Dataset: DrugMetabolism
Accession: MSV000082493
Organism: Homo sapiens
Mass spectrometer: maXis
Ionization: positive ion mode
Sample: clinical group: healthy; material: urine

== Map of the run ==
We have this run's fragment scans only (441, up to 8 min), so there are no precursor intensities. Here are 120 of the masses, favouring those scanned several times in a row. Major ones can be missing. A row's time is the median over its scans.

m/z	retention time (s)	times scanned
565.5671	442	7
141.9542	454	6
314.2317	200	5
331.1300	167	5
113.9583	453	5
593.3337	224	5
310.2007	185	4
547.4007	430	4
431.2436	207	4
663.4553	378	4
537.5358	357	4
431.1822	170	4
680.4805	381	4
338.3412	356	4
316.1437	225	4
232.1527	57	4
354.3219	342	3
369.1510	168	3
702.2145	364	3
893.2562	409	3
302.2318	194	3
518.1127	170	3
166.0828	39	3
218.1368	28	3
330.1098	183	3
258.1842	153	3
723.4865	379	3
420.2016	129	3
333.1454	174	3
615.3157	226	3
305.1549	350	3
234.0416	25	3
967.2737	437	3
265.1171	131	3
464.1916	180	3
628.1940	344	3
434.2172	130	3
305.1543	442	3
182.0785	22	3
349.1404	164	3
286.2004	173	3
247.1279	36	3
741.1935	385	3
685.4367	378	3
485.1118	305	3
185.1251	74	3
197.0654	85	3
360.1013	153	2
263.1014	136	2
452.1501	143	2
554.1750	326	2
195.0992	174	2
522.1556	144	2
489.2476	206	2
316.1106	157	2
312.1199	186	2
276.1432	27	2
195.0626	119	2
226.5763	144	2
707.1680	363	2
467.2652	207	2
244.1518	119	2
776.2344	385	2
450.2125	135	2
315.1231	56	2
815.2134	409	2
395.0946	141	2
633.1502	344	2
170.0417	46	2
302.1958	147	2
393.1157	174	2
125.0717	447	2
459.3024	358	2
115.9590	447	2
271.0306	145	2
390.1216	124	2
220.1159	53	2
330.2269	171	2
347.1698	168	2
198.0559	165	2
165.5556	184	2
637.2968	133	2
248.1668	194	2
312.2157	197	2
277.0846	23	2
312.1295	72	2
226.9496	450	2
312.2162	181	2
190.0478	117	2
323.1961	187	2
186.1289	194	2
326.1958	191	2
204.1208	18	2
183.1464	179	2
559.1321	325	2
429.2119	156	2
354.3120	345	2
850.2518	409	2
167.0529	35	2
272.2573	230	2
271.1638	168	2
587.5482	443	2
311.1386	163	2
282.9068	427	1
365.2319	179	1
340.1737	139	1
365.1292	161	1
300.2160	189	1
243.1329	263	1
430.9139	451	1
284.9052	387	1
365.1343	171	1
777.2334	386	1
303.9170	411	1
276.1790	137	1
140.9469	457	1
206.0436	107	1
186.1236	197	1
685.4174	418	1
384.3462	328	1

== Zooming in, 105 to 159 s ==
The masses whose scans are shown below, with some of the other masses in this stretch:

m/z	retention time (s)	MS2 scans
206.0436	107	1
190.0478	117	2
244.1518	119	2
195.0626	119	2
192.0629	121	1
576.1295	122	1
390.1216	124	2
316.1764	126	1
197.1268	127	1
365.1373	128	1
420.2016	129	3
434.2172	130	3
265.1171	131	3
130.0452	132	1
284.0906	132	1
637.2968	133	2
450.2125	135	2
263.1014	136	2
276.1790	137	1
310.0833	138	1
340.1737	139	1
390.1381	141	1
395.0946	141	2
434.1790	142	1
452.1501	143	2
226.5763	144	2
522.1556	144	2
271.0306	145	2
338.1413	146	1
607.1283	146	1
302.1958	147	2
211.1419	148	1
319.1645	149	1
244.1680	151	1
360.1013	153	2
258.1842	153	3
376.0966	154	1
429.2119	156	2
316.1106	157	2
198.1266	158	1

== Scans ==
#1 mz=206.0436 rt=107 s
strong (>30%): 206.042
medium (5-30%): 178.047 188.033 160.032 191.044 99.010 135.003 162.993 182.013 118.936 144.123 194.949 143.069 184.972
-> Ion formula C10H8NO4+; adduct and structure open. A better scan would help confirm this.

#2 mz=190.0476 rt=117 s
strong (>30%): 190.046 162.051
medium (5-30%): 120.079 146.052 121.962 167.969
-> Ion formula probably C8H9NNaO3+.
Structure candidates for C8H9NO3 [M+Na]+, most likely first: benzyl N-hydroxycarbamate, O=C(NO)OCc1ccccc1 (0.22); none of these (0.78)
Assigned peaks: 190.046 C8H9NNaO3+ precursor; 162.051 C7H9NNaO2+ (CO lost)

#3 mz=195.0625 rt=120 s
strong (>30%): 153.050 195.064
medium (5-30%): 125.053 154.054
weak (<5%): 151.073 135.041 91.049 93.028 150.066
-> Ion formula probably C8H12NaO4+. A better scan would help confirm this.
Structure candidates for C8H12O4 [M+Na]+, most likely first: Methacrolein diacetate, C=C(C)C(OC(C)=O)OC(C)=O (0.27); none of these (0.73)
Assigned peaks: 195.064 C8H12NaO4+ precursor; 153.050 C6H10NaO3+ (C2H2O lost); 151.073 C7H12NaO2+ (CO2 lost)

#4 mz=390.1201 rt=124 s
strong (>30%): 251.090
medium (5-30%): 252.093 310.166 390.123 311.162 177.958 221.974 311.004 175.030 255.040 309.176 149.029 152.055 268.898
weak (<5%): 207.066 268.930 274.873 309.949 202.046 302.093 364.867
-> Ion C16H24NO8S+, likely [M]+ of C16H24NO8S; structure open. Class: Cinnamic acids and derivatives.
Structure candidates for C16H24NO8S [M]+, most likely first: COc1cc(C=CC(=O)OCC[N+](C)(C)C)cc(OC)c1OS(=O)(=O)O (in silico) (0.15); none of these (0.85)
Assigned peaks: 390.123 C16H24NO8S+ precursor; 310.166 C16H24NO5+ (SO3 lost); 251.090 C13H15O5+; 152.055 C4H10NO5+

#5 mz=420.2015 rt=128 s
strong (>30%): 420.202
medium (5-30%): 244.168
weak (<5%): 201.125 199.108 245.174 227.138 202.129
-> [M+H]+ of C22H29NO7; a weak lead is O=C(O)C1OC(Oc2ccc3c(c2)C24CCCCC2C(C3)NCC4)C(O)C(O)C1O or something close to it. Class: Morphinans.
Assigned peaks: 420.202 C22H30NO7+ precursor; 244.168 C16H22NO+; 201.125 C14H17O+

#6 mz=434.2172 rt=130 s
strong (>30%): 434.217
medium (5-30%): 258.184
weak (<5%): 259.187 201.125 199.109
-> [M+H]+ of C23H31NO7; a weak lead is dextrorphan O-glucuronide, CN1CCC23CCCCC2C1Cc1ccc(OC2OC(C(=O)O)C(O)C(O)C2O)cc13 or something close to it. Class: Morphinans.
Assigned peaks: 434.217 C23H32NO7+ precursor; 258.184 C17H24NO+; 201.125 C14H17O+; 199.109 C14H15O+

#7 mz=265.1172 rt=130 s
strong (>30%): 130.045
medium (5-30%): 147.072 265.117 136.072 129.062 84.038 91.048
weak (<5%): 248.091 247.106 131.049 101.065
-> Best structure, with high confidence: Phenylacetylglutamine, NC(=O)CCC(NC(=O)Cc1ccccc1)C(=O)O (C13H16N2O4, [M+H]+). Much of the strong signal is not assigned to this ion.

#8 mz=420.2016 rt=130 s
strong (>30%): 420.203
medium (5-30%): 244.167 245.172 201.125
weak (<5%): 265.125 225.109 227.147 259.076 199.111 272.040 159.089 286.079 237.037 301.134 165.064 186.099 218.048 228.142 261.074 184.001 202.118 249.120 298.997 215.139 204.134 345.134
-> [M+H]+ of C22H29NO7; a weak lead is O=C(O)C1OC(Oc2ccc3c(c2)C24CCCCC2C(C3)NCC4)C(O)C(O)C1O or something close to it. Class: Morphinans.
Assigned peaks: 420.203 C22H30NO7+ precursor; 265.125 C11H21O7+; 261.074 C14H13O5+; 244.167 C16H22NO+; 237.037 C11H9O6+; 225.109 C12H17O4+; 201.125 C14H17O+; 199.111 C14H15O+

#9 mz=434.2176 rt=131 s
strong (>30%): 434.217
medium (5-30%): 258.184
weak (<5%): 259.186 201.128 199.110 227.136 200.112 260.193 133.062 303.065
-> [M+H]+ of C23H31NO7; a weak lead is dextrorphan O-glucuronide, CN1CCC23CCCCC2C1Cc1ccc(OC2OC(C(=O)O)C(O)C(O)C2O)cc13 or something close to it. Class: Morphinans.
Assigned peaks: 434.217 C23H32NO7+ precursor; 258.184 C17H24NO+; 201.128 C14H17O+; 199.110 C14H15O+

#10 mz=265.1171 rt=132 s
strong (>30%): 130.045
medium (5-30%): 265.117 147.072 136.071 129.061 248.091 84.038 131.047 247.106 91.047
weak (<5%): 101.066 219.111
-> Best structure, with high confidence: Phenylacetylglutamine, NC(=O)CCC(NC(=O)Cc1ccccc1)C(=O)O (C13H16N2O4, [M+H]+). Much of the strong signal is not assigned to this ion.

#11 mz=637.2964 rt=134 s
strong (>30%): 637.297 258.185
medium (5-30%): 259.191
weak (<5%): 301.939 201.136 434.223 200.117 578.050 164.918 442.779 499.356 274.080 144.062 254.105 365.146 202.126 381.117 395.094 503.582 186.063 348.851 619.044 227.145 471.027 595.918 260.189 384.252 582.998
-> Ion C31H45N2O12+, likely [M+H]+ of C31H44N2O12; structure open. Class: Morphinans. A better scan would help confirm this.
Assigned peaks: 637.297 C31H45N2O12+ precursor; 434.223 C16H36NO12+; 384.252 C24H34NO3+; 381.117 C18H21O9+; 258.185 C17H24NO+; 201.136 C13H17N2+

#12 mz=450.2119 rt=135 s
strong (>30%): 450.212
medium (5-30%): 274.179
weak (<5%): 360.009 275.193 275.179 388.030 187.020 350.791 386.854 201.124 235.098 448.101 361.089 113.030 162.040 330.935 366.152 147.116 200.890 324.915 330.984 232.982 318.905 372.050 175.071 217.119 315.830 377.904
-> Ion C23H32NO8+, likely [M+H]+ of C23H31NO8; structure open. A better scan would help confirm this.
Structure candidates for C23H31NO8 [M+H]+, most likely first: C[N+]1([O-])CCC23CCCCC2C1Cc1ccc(OC2OC(C(=O)O)C(O)C(O)C2O)cc13 (in silico) (0.08); CN1CCC23CCCCC2C1C(O)c1ccc(OC2OC(C(=O)O)C(O)C(O)C2O)cc13 (0.08); none of these (0.84)
Assigned peaks: 450.212 C23H32NO8+ precursor; 366.152 C18H24NO7+ (C5H8O lost); 275.179 C21H23+; 274.179 C17H24NO2+; 162.040 C5H8NO5+; 147.116 C11H15+

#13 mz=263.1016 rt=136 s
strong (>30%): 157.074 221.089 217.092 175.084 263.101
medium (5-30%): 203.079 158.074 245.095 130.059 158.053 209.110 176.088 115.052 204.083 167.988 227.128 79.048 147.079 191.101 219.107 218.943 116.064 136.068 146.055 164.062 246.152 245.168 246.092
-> Ion formula probably C13H15N2O4+.

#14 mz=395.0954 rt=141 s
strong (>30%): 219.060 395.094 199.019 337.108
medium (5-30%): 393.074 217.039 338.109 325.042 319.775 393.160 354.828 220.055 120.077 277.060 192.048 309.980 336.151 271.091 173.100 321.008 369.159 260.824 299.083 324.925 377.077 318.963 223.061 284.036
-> Ion C16H20NaO10+, likely [M+Na]+ of C16H20O10; structure open. A better scan would help confirm this.
Assigned peaks: 395.094 C16H20NaO10+ precursor; 271.091 C14H16NaO4+; 223.061 C11H11O5+; 219.060 C10H12NaO4+; 199.019 C6H8NaO6+

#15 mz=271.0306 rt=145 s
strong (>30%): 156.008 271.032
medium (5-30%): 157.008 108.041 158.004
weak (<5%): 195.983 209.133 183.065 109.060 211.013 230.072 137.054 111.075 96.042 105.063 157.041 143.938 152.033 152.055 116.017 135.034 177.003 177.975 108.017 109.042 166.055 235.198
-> Ion formula probably C9H11N4O2S2+. A better scan would help confirm this.

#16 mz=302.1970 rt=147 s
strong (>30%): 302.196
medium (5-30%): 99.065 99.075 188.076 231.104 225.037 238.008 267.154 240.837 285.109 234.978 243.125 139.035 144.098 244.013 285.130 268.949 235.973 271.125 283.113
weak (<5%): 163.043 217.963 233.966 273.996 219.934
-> Ion formula probably C15H28NO5+. A better scan would help confirm this.

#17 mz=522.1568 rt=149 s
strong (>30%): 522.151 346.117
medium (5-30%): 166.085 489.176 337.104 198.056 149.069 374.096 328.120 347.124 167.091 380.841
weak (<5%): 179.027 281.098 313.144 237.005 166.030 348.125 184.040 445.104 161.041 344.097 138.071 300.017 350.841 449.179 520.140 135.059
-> Ion formula probably C23H28N3O9S+. A better scan would help confirm this.
Assigned peaks: 522.151 C23H28N3O9S+ precursor; 445.104 C21H21N2O7S+ (C2H7NO2 lost); 300.017 C11H10NO7S+; 237.005 C7H9O7S+; 198.056 C9H12NO2S+; 179.027 C8H7N2OS+; 167.091 C6H15O5+; 166.085 C9H12NO2+; 166.030 C8H8NOS+; 161.041 C10H9S+; 149.069 C8H9N2O+; 135.059 C4H11N2OS+

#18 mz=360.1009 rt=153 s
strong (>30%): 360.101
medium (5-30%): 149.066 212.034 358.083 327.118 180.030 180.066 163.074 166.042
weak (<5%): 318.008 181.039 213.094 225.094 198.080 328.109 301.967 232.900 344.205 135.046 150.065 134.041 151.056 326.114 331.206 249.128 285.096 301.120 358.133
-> Likely Omeprazole sulfide 5-carboxylic acid, COc1ccc2nc(SCc3ncc(C(=O)O)c(OC)c3C)[nH]c2c1 or a close isomer (C17H17N3O4S, [M+H]+). Class: Benzimidazoles.
Structure candidates, most likely first: Omeprazole sulfide 5-carboxylic acid, COc1ccc2nc(SCc3ncc(C(=O)O)c(OC)c3C)[nH]c2c1 as [M+H]+ (0.47); COc1ccc2nc(S(=O)Cc3ncc(CO)c(OC)c3CO)[nH]c2c1 as [M+H-H2O]+ (in silico) (0.04); none of these (0.49)
Assigned peaks: 360.101 C17H18N3O4S+ precursor; 326.114 C17H16N3O4+ (H2S lost); 301.120 C16H17N2O4+ (CHNS lost); 166.042 C7H8N3S+; 163.074 C10H11O2+; 151.056 C9H11S+; 150.065 C7H8N3O+; 135.046 C5H11O2S+

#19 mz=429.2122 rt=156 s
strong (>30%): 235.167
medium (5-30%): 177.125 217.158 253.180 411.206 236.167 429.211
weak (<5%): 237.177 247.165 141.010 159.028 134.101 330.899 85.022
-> Ion formula probably C21H33O9+. A better scan would help confirm this.
Assigned peaks: 429.211 C21H33O9+ precursor; 253.180 C15H25O3+; 235.167 C15H23O2+; 217.158 C15H21O+; 177.125 C12H17O+

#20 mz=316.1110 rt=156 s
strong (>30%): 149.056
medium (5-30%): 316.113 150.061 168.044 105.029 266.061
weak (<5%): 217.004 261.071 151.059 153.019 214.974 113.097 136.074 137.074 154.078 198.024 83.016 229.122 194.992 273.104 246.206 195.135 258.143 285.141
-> Ion C16H18N3O2S+, likely [M+H]+ of C16H17N3O2S; structure open. Class: Benzimidazoles. A better scan would help confirm this.
Assigned peaks: 316.113 C16H18N3O2S+ precursor; 261.071 C13H13N2O2S+ (C3H5N lost); 168.044 C11H6NO+

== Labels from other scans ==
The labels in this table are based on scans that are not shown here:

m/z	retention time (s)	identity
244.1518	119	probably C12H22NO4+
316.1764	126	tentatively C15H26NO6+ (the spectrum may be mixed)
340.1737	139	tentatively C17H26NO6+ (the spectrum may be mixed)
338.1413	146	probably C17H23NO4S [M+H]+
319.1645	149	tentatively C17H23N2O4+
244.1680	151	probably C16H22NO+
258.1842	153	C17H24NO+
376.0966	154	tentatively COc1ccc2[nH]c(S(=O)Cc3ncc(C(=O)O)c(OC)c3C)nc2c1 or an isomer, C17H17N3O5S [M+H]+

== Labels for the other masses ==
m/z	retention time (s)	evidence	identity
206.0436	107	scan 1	probably C10H8NO4+
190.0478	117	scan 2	tentatively C8H9NNaO3+
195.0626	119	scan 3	tentatively C8H12NaO4+
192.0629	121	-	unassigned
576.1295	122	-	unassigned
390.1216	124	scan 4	probably C16H24NO8S [M]+
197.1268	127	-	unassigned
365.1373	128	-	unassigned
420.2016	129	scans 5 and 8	tentatively O=C(O)C1OC(Oc2ccc3c(c2)C24CCCCC2C(C3)NCC4)C(O)C(O)C1O or an isomer, C22H29NO7 [M+H]+
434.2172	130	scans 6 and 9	tentatively dextrorphan O-glucuronide or an isomer, C23H31NO7 [M+H]+
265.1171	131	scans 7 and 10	likely Phenylacetylglutamine, C13H16N2O4 [M+H]+ (the spectrum may be mixed)
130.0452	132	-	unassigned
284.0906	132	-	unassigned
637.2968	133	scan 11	probably C31H44N2O12 [M+H]+
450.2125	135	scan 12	probably C23H31NO8 [M+H]+
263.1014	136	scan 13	tentatively C13H15N2O4+
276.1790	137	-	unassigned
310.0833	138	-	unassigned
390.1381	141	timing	probably [M+NH4]+ of the molecule that gives 395.0946 (C16H20O10)
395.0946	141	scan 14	probably C16H20O10 [M+Na]+
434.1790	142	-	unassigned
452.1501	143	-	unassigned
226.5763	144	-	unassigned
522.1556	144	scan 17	tentatively C23H28N3O9S+
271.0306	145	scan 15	tentatively C9H11N4O2S2+
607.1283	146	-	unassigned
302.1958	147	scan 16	tentatively C15H28NO5+
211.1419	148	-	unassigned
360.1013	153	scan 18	likely Omeprazole sulfide 5-carboxylic acid or an isomer, C17H17N3O4S [M+H]+
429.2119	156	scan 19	tentatively C21H33O9+
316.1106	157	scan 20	probably C16H17N3O2S [M+H]+
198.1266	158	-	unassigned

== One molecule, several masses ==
- At 141 s, 2 masses probably come from one molecule, C16H20O10: 395.0946 [M+Na]+ and 390.1381 [M+NH4]+.